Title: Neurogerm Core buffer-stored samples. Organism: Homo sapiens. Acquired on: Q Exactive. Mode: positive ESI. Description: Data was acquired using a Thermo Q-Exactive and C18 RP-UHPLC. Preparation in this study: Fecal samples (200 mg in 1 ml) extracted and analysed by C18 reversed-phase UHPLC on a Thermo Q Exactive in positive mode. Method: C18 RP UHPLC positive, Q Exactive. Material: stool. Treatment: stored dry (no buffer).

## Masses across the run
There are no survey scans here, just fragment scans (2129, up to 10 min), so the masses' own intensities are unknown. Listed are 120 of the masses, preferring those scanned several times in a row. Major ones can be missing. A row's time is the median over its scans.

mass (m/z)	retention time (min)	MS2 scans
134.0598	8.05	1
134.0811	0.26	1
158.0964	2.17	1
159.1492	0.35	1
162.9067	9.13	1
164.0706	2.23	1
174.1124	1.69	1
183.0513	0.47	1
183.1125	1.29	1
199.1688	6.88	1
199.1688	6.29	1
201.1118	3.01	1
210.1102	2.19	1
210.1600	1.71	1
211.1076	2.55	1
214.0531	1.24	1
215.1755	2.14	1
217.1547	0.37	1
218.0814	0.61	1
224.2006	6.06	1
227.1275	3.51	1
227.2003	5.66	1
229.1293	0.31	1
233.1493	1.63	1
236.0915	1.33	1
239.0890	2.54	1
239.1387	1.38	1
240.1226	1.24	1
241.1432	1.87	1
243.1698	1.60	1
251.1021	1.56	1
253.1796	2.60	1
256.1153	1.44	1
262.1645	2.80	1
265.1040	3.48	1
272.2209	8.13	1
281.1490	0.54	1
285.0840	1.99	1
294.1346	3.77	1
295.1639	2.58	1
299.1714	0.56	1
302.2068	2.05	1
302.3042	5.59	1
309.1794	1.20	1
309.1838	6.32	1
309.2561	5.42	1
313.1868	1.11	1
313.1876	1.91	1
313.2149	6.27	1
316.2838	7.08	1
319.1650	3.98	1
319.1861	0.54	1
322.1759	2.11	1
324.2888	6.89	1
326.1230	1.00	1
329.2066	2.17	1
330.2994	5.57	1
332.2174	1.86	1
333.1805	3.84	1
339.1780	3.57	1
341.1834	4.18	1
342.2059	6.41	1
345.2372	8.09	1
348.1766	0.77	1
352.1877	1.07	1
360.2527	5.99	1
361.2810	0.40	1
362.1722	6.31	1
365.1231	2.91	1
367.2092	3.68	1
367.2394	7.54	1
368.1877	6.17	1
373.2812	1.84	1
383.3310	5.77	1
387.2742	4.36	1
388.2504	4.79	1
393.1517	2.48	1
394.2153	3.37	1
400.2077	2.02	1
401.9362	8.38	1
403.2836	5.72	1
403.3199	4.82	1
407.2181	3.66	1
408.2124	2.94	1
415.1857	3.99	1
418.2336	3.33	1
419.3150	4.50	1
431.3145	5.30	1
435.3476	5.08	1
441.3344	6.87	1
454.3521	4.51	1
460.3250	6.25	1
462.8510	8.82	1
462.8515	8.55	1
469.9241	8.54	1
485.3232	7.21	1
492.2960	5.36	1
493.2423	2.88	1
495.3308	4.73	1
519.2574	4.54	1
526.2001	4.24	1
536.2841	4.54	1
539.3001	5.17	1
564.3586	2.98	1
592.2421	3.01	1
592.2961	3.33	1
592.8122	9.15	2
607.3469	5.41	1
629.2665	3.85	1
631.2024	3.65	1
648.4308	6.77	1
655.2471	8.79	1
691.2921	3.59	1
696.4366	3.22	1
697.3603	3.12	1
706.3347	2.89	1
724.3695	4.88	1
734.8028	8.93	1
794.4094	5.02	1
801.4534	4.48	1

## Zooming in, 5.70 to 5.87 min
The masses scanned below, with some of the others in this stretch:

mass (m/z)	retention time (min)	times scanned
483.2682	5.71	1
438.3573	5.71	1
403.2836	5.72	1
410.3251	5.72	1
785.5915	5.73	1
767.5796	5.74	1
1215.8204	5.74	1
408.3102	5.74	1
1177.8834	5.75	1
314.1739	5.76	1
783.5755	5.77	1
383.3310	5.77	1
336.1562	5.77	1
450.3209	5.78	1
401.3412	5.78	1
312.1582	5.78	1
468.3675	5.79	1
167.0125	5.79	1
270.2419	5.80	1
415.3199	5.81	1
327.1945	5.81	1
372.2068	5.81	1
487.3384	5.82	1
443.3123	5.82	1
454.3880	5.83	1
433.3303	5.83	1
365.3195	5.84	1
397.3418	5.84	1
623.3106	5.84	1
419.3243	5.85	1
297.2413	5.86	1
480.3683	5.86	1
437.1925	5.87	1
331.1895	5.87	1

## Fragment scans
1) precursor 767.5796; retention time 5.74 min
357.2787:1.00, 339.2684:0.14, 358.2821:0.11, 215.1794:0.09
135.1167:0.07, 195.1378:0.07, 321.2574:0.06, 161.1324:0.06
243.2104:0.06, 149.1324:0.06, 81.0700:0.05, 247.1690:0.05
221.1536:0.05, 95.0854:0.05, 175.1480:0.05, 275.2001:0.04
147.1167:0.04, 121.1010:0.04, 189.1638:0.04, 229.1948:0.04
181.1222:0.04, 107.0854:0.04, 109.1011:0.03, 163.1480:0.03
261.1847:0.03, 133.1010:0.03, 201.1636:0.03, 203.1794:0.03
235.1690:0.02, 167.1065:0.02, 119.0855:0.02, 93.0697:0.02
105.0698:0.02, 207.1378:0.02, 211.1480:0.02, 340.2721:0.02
[M+H]+ of C48H78O7; a weak lead is CC(CCC(=O)OC1CCC2(C)C(CCC3C2CC(O)C2(C)C(C(C)CCC(=O)O)CCC32)C1)C1CCC2C3CCC4CC(O)CCC4(C)C3CC(O)C12C or something close to it. Class: Steroids and steroid derivatives.
Assigned peaks: 357.2787 C24H37O2+; 339.2684 C24H35O+; 321.2574 C24H33+; 275.2001 C18H27O2+; 247.1690 C16H23O2+; 243.2104 C18H27+; 221.1536 C14H21O2+; 215.1794 C16H23+; 195.1378 C12H19O2+; 175.1480 C13H19+; 161.1324 C12H17+; 149.1324 C11H17+; 147.1167 C11H15+; 135.1167 C10H15+; 95.0854 C7H11+; 81.0700 C6H9+

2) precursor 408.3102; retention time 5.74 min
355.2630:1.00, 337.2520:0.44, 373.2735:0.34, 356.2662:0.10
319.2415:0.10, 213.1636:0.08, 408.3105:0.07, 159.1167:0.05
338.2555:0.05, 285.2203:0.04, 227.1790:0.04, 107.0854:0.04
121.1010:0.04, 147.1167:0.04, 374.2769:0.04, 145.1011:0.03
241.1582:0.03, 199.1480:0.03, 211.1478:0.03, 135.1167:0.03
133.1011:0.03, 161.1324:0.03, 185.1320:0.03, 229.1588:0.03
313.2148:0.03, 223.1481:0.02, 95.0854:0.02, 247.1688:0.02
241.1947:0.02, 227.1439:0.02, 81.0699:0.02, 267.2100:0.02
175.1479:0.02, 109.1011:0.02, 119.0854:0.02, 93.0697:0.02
[M+NH4]+ of C24H38O4; a weak lead is 7alpha-hydroxy-3-oxo-5beta-cholan-24-oate, CC(CCC(=O)O)C1CCC2C3C(O)CC4CC(=O)CCC4(C)C3CCC12C or something close to it. Class: Steroids and steroid derivatives.
Assigned peaks: 408.3105 C24H42NO4+ precursor; 373.2735 C24H37O3+; 355.2630 C24H35O2+; 337.2520 C24H33O+; 319.2415 C24H31+; 213.1636 C16H21+; 159.1167 C12H15+

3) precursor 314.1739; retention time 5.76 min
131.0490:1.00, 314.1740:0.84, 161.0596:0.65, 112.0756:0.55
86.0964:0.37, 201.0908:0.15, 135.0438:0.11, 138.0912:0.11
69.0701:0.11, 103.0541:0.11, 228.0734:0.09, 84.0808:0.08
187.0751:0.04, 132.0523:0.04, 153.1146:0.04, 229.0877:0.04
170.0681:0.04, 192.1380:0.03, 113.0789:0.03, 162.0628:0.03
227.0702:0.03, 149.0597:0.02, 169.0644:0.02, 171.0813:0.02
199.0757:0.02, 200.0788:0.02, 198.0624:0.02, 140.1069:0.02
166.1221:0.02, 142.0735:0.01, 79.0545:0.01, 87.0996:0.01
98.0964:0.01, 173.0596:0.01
Ion formula C19H24NO3+; adduct and structure open. Class: Benzodioxoles.
Assigned peaks: 314.1740 C19H24NO3+ precursor; 201.0908 C13H13O2+; 187.0751 C12H11O2+; 161.0596 C10H9O2+; 138.0912 C8H12NO+; 135.0438 C8H7O2+; 131.0490 C9H7O+; 112.0756 C6H10NO+; 103.0541 C8H7+; 86.0964 C5H12N+; 84.0808 C5H10N+; 69.0701 C5H9+

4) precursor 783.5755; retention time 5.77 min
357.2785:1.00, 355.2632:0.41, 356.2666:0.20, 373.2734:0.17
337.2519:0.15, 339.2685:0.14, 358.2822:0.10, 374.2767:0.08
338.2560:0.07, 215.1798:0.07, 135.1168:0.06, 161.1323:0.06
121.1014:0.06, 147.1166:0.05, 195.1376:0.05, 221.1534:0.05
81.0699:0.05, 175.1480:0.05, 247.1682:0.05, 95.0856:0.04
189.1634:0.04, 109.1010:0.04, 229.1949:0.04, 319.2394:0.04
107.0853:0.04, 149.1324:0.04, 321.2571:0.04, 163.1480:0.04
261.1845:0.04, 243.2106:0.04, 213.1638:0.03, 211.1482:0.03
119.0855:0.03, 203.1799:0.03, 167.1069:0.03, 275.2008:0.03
[M+H]+ of C48H78O8; a weak lead is CC(CCC(=O)O)C1CCC2C3C(O)CC4CC(OC(=O)CCC(C)C5CCC6C7C(O)CC8CC(O)CCC8(C)C7CC(O)C56C)CCC4(C)C3CCC12C or something close to it.
Assigned peaks: 373.2734 C24H37O3+; 357.2785 C24H37O2+; 355.2632 C24H35O2+; 339.2685 C24H35O+; 337.2519 C24H33O+; 247.1682 C16H23O2+; 229.1949 C17H25+; 221.1534 C14H21O2+; 215.1798 C16H23+; 195.1376 C12H19O2+; 189.1634 C14H21+; 175.1480 C13H19+; 161.1323 C12H17+; 147.1166 C11H15+; 135.1168 C10H15+; 121.1014 C9H13+; 109.1010 C8H13+; 95.0856 C7H11+; 81.0699 C6H9+
Ranked candidates for C48H78O8 [M+H]+: CC(CCC(=O)O)C1CCC2C3C(O)CC4CC(OC(=O)CCC(C)C5CCC6C7C(O)CC8CC(O)CCC8(C)C7CC(O)C56C)CCC4(C)C3CCC12C 38%; CC(CCC(=O)OC1CCC2(C)C(C1)CC(O)C1C2CC(O)C2(C)C(C(C)CCC(=O)O)CCC12)C1CCC2C3CCC4CC(O)CCC4(C)C3CC(O)C12C 10%; CC(CCC(=O)OC1CCC2(C)C(C1)CC(O)C1C2CC(O)C2(C)C(C(C)CCC(=O)O)CCC12)C1CCC2C3C(O)CC4CC(O)CCC4(C)C3CCC12C 7%; other 45%

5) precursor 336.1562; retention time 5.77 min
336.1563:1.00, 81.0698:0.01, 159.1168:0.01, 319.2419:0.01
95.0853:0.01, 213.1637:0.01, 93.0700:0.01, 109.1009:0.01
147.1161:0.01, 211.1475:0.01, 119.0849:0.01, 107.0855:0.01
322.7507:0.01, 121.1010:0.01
[M+Na]+ of C19H23NO3; a weak lead is O=C(C=CCCC=Cc1ccc2c(c1)OCO2)N1CCCCC1 or something close to it. Class: Benzodioxoles. This ion alone may not settle the call.
Assigned peaks: 336.1563 C19H23NNaO3+ precursor; 213.1637 C16H21+; 211.1475 C16H19+; 159.1168 C12H15+; 147.1161 C11H15+; 121.1010 C9H13+; 119.0849 C9H11+; 109.1009 C8H13+; 107.0855 C8H11+; 95.0853 C7H11+; 93.0700 C7H9+; 81.0698 C6H9+

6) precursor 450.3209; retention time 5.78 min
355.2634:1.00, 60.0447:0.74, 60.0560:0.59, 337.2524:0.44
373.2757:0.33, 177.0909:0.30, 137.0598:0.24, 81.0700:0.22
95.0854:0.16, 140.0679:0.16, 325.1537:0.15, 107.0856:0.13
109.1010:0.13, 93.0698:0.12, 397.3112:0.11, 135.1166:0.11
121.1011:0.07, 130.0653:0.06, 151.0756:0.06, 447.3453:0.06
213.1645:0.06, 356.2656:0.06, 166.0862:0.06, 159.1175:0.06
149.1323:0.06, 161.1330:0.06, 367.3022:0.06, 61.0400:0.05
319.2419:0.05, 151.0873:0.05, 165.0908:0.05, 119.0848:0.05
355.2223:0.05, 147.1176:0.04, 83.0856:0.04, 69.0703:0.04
Ion formula probably C26H44NO5+.
Assigned peaks: 355.2634 C24H35O2+; 337.2524 C24H33O+; 319.2419 C24H31+; 213.1645 C16H21+; 177.0909 C11H13O2+; 166.0862 C9H12NO2+; 165.0908 C10H13O2+; 161.1330 C12H17+; 159.1175 C12H15+; 151.0756 C9H11O2+; 149.1323 C11H17+; 147.1176 C11H15+; 137.0598 C8H9O2+; 135.1166 C10H15+; 121.1011 C9H13+; 119.0848 C9H11+; 109.1010 C8H13+; 107.0856 C8H11+; 95.0854 C7H11+; 93.0698 C7H9+; 83.0856 C6H11+; 81.0700 C6H9+; 69.0703 C5H9+

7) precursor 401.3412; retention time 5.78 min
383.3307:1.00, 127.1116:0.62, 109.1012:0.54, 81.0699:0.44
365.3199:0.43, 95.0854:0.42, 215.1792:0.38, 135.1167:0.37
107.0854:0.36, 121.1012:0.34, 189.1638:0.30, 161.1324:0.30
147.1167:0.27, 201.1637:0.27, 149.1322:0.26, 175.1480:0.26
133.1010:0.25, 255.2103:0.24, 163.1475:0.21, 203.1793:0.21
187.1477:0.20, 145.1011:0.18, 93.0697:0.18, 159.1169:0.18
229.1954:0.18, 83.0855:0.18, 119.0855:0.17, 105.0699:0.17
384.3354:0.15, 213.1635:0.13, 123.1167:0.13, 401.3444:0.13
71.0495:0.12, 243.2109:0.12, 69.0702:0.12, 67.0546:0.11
Ion formula C27H45O2+; adduct and structure open. Class: Steroids and steroid derivatives.
Assigned peaks: 401.3444 C27H45O2+ precursor; 383.3307 C27H43O+; 365.3199 C27H41+; 255.2103 C19H27+; 243.2109 C18H27+; 229.1954 C17H25+; 215.1792 C16H23+; 213.1635 C16H21+; 203.1793 C15H23+; 201.1637 C15H21+; 189.1638 C14H21+; 187.1477 C14H19+; 175.1480 C13H19+; 163.1475 C12H19+; 161.1324 C12H17+; 159.1169 C12H15+; 149.1322 C11H17+; 147.1167 C11H15+; 145.1011 C11H13+; 135.1167 C10H15+; 133.1010 C10H13+; 127.1116 C8H15O+; 123.1167 C9H15+; 121.1012 C9H13+; 119.0855 C9H11+; 109.1012 C8H13+; 107.0854 C8H11+; 105.0699 C8H9+; 95.0854 C7H11+; 93.0697 C7H9+; 83.0855 C6H11+; 81.0699 C6H9+; 71.0495 C4H7O+; 69.0702 C5H9+; 67.0546 C5H7+

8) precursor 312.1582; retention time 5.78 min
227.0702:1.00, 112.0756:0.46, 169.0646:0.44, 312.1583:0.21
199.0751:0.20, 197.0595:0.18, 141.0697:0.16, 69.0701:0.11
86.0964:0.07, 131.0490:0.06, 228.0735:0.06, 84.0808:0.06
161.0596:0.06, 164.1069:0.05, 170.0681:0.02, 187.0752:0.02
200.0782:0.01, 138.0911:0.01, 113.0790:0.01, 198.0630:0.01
Ion formula C19H22NO3+; adduct and structure open. Class: Benzodioxoles.
Assigned peaks: 312.1583 C19H22NO3+ precursor; 227.0702 C14H11O3+; 199.0751 C13H11O2+; 197.0595 C13H9O2+; 169.0646 C12H9O+; 164.1069 C10H14NO+; 161.0596 C10H9O2+; 141.0697 C11H9+; 131.0490 C9H7O+; 112.0756 C6H10NO+; 86.0964 C5H12N+; 84.0808 C5H10N+; 69.0701 C5H9+

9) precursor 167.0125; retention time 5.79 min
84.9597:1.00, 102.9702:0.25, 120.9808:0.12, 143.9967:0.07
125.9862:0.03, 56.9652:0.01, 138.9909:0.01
Reads as inorganic or metal-containing ion.

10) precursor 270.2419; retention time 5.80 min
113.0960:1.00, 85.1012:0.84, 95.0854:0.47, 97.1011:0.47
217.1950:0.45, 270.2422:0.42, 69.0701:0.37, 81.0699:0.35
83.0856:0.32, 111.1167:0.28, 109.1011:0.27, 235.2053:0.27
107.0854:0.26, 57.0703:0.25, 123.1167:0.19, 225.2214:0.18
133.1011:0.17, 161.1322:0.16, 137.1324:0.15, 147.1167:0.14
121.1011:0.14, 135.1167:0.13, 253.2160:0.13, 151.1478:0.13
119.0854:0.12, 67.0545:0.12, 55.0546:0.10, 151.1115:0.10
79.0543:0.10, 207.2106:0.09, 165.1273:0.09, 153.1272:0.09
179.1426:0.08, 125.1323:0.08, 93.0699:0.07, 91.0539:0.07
Ion formula C16H32NO2+; adduct and structure open.
Assigned peaks: 270.2422 C16H32NO2+ precursor; 253.2160 C16H29O2+; 235.2053 C16H27O+; 225.2214 C15H29O+; 217.1950 C16H25+; 207.2106 C15H27+; 153.1272 C10H17O+; 151.1478 C11H19+; 147.1167 C11H15+; 137.1324 C10H17+; 135.1167 C10H15+; 133.1011 C10H13+; 125.1323 C9H17+; 123.1167 C9H15+; 121.1011 C9H13+; 119.0854 C9H11+; 113.0960 C7H13O+; 111.1167 C8H15+; 109.1011 C8H13+; 107.0854 C8H11+; 97.1011 C7H13+; 95.0854 C7H11+; 93.0699 C7H9+; 91.0539 C7H7+; 85.1012 C6H13+; 83.0856 C6H11+; 81.0699 C6H9+; 79.0543 C6H7+; 69.0701 C5H9+; 67.0545 C5H7+; 57.0703 C4H9+; 55.0546 C4H7+

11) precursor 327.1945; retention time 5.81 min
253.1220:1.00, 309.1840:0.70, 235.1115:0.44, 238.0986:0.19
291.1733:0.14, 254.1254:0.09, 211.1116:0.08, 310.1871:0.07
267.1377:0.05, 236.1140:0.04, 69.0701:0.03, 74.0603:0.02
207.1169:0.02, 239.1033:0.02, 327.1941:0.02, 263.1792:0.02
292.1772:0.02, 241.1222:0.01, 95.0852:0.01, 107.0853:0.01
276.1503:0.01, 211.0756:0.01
Ion formula C21H27O3+; adduct and structure open.
Assigned peaks: 327.1941 C21H27O3+ precursor; 309.1840 C21H25O2+; 291.1733 C21H23O+; 267.1377 C18H19O2+; 253.1220 C17H17O2+; 238.0986 C16H14O2+•; 211.1116 C15H15O+

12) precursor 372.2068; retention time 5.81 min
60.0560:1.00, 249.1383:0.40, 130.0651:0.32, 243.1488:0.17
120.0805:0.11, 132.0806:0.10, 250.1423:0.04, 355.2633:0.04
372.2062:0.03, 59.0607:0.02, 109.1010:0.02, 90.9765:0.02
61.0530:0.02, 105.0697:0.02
Formula C24H25N3O ([M+H]+), rings plus double bonds: 14. No structure assigned.
Assigned peaks: 372.2062 C24H26N3O+ precursor; 249.1383 C17H17N2+; 243.1488 C15H19N2O+; 132.0806 C9H10N+; 130.0651 C9H8N+; 120.0805 C8H10N+

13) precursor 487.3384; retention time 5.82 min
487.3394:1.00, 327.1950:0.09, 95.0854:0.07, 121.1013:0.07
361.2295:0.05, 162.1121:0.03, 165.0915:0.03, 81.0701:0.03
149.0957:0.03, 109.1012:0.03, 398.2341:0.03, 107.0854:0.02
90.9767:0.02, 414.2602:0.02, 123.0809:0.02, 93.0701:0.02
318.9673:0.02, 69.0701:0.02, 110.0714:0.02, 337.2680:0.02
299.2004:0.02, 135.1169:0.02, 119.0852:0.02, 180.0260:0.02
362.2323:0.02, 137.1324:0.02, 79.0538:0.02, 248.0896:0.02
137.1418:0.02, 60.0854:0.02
Ion formula probably C28H48NaO5+. This ion alone may not settle the call.
Assigned peaks: 487.3394 C28H48NaO5+ precursor; 165.0915 C10H13O2+; 149.0957 C10H13O+; 137.1324 C10H17+; 135.1169 C10H15+; 123.0809 C8H11O+; 121.1013 C9H13+; 119.0852 C9H11+; 109.1012 C8H13+; 107.0854 C8H11+; 95.0854 C7H11+; 93.0701 C7H9+; 81.0701 C6H9+; 79.0538 C6H7+; 69.0701 C5H9+

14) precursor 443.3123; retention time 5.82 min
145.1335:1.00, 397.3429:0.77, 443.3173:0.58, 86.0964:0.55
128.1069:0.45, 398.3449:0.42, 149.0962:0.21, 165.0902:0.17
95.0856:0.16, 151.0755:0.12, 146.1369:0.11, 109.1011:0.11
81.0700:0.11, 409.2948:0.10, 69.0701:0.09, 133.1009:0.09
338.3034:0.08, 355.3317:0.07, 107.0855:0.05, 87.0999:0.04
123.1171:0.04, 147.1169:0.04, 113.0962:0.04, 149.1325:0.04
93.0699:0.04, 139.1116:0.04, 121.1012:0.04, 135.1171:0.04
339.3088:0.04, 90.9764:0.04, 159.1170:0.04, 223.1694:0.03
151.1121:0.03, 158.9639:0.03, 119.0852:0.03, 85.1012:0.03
Small ions: 149.0962 C10H13O+, 145.1335 C7H17N2O+, 133.1009 C10H13+, 128.1069 C7H14NO+, 109.1011 C8H13+, 95.0856 C7H11+, 86.0964 C5H12N+, 81.0700 C6H9+, 69.0701 C5H9+.

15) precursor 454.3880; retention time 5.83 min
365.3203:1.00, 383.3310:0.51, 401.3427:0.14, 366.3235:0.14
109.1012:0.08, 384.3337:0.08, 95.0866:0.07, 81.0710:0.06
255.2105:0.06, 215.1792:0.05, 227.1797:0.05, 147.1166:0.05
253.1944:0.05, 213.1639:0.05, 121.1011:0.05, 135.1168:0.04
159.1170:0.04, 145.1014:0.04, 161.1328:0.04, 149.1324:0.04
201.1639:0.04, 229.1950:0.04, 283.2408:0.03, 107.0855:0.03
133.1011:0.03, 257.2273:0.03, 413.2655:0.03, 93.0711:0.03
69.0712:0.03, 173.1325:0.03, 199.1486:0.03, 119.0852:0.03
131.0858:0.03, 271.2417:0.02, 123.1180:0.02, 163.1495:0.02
C27H52NO4+; most likely C27H48O4 as [M+NH4]+. No structure assigned. Class: Steroids and steroid derivatives.
Assigned peaks: 401.3427 C27H45O2+; 383.3310 C27H43O+; 365.3203 C27H41+; 227.1797 C17H23+; 215.1792 C16H23+; 213.1639 C16H21+; 159.1170 C12H15+; 147.1166 C11H15+; 135.1168 C10H15+; 121.1011 C9H13+; 109.1012 C8H13+
Ranked candidates for C27H48O4 [M+NH4]+: Cholestane-3,7,12,25-tetrol, CC(CCCC(C)(C)O)C1CCC2C3C(O)CC4CC(O)CCC4(C)C3CC(O)C12C 11%; 5beta-cholestane-3alpha,7alpha,12alpha,26-tetrol, CC(CO)CCCC(C)C1CCC2C3C(O)CC4CC(O)CCC4(C)C3CC(O)C12C 8%; 5beta-cholestane-3alpha,7alpha,12alpha,24-tetrol, CC(C)C(O)CCC(C)C1CCC2C3C(O)CC4CC(O)CCC4(C)C3CC(O)C12C 5%; 5beta-Cholestane-3alpha,7alpha,12alpha,23-tetrol, CC(C)CC(O)CC(C)C1CCC2C3C(O)CC4CC(O)CCC4(C)C3CC(O)C12C 3%; other 73%

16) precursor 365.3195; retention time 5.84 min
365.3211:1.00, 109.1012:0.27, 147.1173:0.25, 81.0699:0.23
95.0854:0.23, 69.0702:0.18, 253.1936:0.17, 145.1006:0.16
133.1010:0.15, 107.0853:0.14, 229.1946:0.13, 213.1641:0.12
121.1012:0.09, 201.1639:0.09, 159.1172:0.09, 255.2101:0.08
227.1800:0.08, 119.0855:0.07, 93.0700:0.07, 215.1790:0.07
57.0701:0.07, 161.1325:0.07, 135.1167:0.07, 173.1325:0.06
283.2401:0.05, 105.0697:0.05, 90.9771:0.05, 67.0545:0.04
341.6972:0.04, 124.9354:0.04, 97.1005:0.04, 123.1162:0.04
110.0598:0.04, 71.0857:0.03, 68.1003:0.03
Ion formula C27H41+; adduct and structure open.
Assigned peaks: 365.3211 C27H41+ precursor; 255.2101 C19H27+; 253.1936 C19H25+; 229.1946 C17H25+; 227.1800 C17H23+; 215.1790 C16H23+; 213.1641 C16H21+; 201.1639 C15H21+; 173.1325 C13H17+; 161.1325 C12H17+; 159.1172 C12H15+; 147.1173 C11H15+; 145.1006 C11H13+; 135.1167 C10H15+; 133.1010 C10H13+; 123.1162 C9H15+; 121.1012 C9H13+; 119.0855 C9H11+; 109.1012 C8H13+; 107.0853 C8H11+; 105.0697 C8H9+; 97.1005 C7H13+; 95.0854 C7H11+; 93.0700 C7H9+; 81.0699 C6H9+; 71.0857 C5H11+; 69.0702 C5H9+; 67.0545 C5H7+; 57.0701 C4H9+

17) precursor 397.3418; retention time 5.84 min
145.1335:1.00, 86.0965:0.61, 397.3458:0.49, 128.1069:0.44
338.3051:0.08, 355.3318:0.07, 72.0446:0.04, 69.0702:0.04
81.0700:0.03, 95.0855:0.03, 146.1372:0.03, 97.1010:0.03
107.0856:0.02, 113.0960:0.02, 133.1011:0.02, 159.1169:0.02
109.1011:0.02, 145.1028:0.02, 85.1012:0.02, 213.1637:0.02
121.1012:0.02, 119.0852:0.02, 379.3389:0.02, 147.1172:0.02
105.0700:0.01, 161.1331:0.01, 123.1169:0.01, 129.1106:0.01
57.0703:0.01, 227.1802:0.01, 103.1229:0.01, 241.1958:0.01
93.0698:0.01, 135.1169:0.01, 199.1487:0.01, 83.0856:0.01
Ion formula probably C23H45N2O3+.
Assigned peaks: 397.3458 C23H45N2O3+ precursor; 355.3318 C21H43N2O2+; 338.3051 C21H40NO2+; 145.1335 C7H17N2O+; 128.1069 C7H14NO+; 86.0965 C5H12N+; 72.0446 C3H6NO+

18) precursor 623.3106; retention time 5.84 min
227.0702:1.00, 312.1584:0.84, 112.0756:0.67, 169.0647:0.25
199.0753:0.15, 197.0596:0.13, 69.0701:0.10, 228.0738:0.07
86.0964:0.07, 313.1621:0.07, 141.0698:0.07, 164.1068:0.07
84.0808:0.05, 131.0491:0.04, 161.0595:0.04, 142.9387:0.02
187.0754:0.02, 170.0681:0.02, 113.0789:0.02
Ion formula C38H43N2O6+; adduct and structure open. Class: Benzodioxoles.
Assigned peaks: 312.1584 C19H22NO3+; 227.0702 C14H11O3+; 199.0753 C13H11O2+; 197.0596 C13H9O2+; 169.0647 C12H9O+; 164.1068 C10H14NO+; 161.0595 C10H9O2+; 141.0698 C11H9+; 131.0491 C9H7O+; 112.0756 C6H10NO+; 86.0964 C5H12N+; 84.0808 C5H10N+; 69.0701 C5H9+

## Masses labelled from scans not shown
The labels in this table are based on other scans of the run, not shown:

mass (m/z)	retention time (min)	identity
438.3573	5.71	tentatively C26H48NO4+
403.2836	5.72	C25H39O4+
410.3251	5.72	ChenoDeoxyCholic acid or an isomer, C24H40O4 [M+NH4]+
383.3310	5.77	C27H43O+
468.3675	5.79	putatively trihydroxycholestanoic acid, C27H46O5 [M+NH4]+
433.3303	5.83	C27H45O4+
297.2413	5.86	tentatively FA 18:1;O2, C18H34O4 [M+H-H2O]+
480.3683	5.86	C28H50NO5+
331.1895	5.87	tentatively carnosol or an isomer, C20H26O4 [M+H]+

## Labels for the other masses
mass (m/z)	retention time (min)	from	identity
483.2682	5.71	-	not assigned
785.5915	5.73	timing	probably [2M+H]+ of the molecule that gives 410.3251 (ChenoDeoxyCholic acid or an isomer)
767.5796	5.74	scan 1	tentatively CC(CCC(=O)OC1CCC2(C)C(CCC3C2CC(O)C2(C)C(C(C)CCC(=O)O)CCC32)C1)C1CCC2C3CCC4CC(O)CCC4(C)C3CC(O)C12C or an isomer, C48H78O7 [M+H]+
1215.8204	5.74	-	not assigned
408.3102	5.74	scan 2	tentatively 7alpha-hydroxy-3-oxo-5beta-cholan-24-oate or an isomer, C24H38O4 [M+NH4]+
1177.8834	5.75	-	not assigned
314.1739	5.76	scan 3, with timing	probably [M+H]+ of the molecule that gives 336.1562 (tentatively O=C(C=CCCC=Cc1ccc2c(c1)OCO2)N1CCCCC1 or an isomer)
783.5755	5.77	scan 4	tentatively CC(CCC(=O)O)C1CCC2C3C(O)CC4CC(OC(=O)CCC(C)C5CCC6C7C(O)CC8CC(O)CCC8(C)C7CC(O)C56C)CCC4(C)C3CCC12C or an isomer, C48H78O8 [M+H]+
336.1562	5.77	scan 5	tentatively O=C(C=CCCC=Cc1ccc2c(c1)OCO2)N1CCCCC1 or an isomer, C19H23NO3 [M+Na]+
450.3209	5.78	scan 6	tentatively C26H44NO5+
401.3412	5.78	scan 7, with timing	probably [M+H-2H2O]+ of the molecule that gives 454.3880 (C27H48O4)
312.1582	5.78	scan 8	C19H22NO3+
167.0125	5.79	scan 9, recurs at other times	probably an inorganic or metal-containing ion (perhaps background, or a peak's tail)
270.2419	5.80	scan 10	C16H32NO2+
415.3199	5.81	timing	probably [M+H-2H2O]+ of the molecule that gives 468.3675 (putatively trihydroxycholestanoic acid)
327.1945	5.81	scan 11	C21H27O3+
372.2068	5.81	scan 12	probably C24H25N3O [M+H]+
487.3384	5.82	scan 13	tentatively C28H48NaO5+
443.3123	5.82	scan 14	not assigned
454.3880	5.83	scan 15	probably C27H48O4 [M+NH4]+
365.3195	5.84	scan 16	C27H41+
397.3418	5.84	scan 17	tentatively C23H45N2O3+
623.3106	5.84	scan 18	C38H43N2O6+
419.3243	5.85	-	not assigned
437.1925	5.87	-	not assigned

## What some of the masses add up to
- At 5.72 min, 2 masses probably come from one molecule, ChenoDeoxyCholic acid or an isomer (C24H40O4): 410.3251 [M+NH4]+ and 785.5915 [2M+H]+.
- At 5.77 min, 2 masses probably come from one molecule, tentatively O=C(C=CCCC=Cc1ccc2c(c1)OCO2)N1CCCCC1 or an isomer (C19H23NO3): 336.1562 [M+Na]+ and 314.1739 [M+H]+.
- At 5.79 min, 2 masses probably come from one molecule, putatively trihydroxycholestanoic acid (C27H46O5): 468.3675 [M+NH4]+ and 415.3199 [M+H-2H2O]+.
- At 5.83 min, 2 masses probably come from one molecule, C27H48O4: 454.3880 [M+NH4]+ and 401.3412 [M+H-2H2O]+.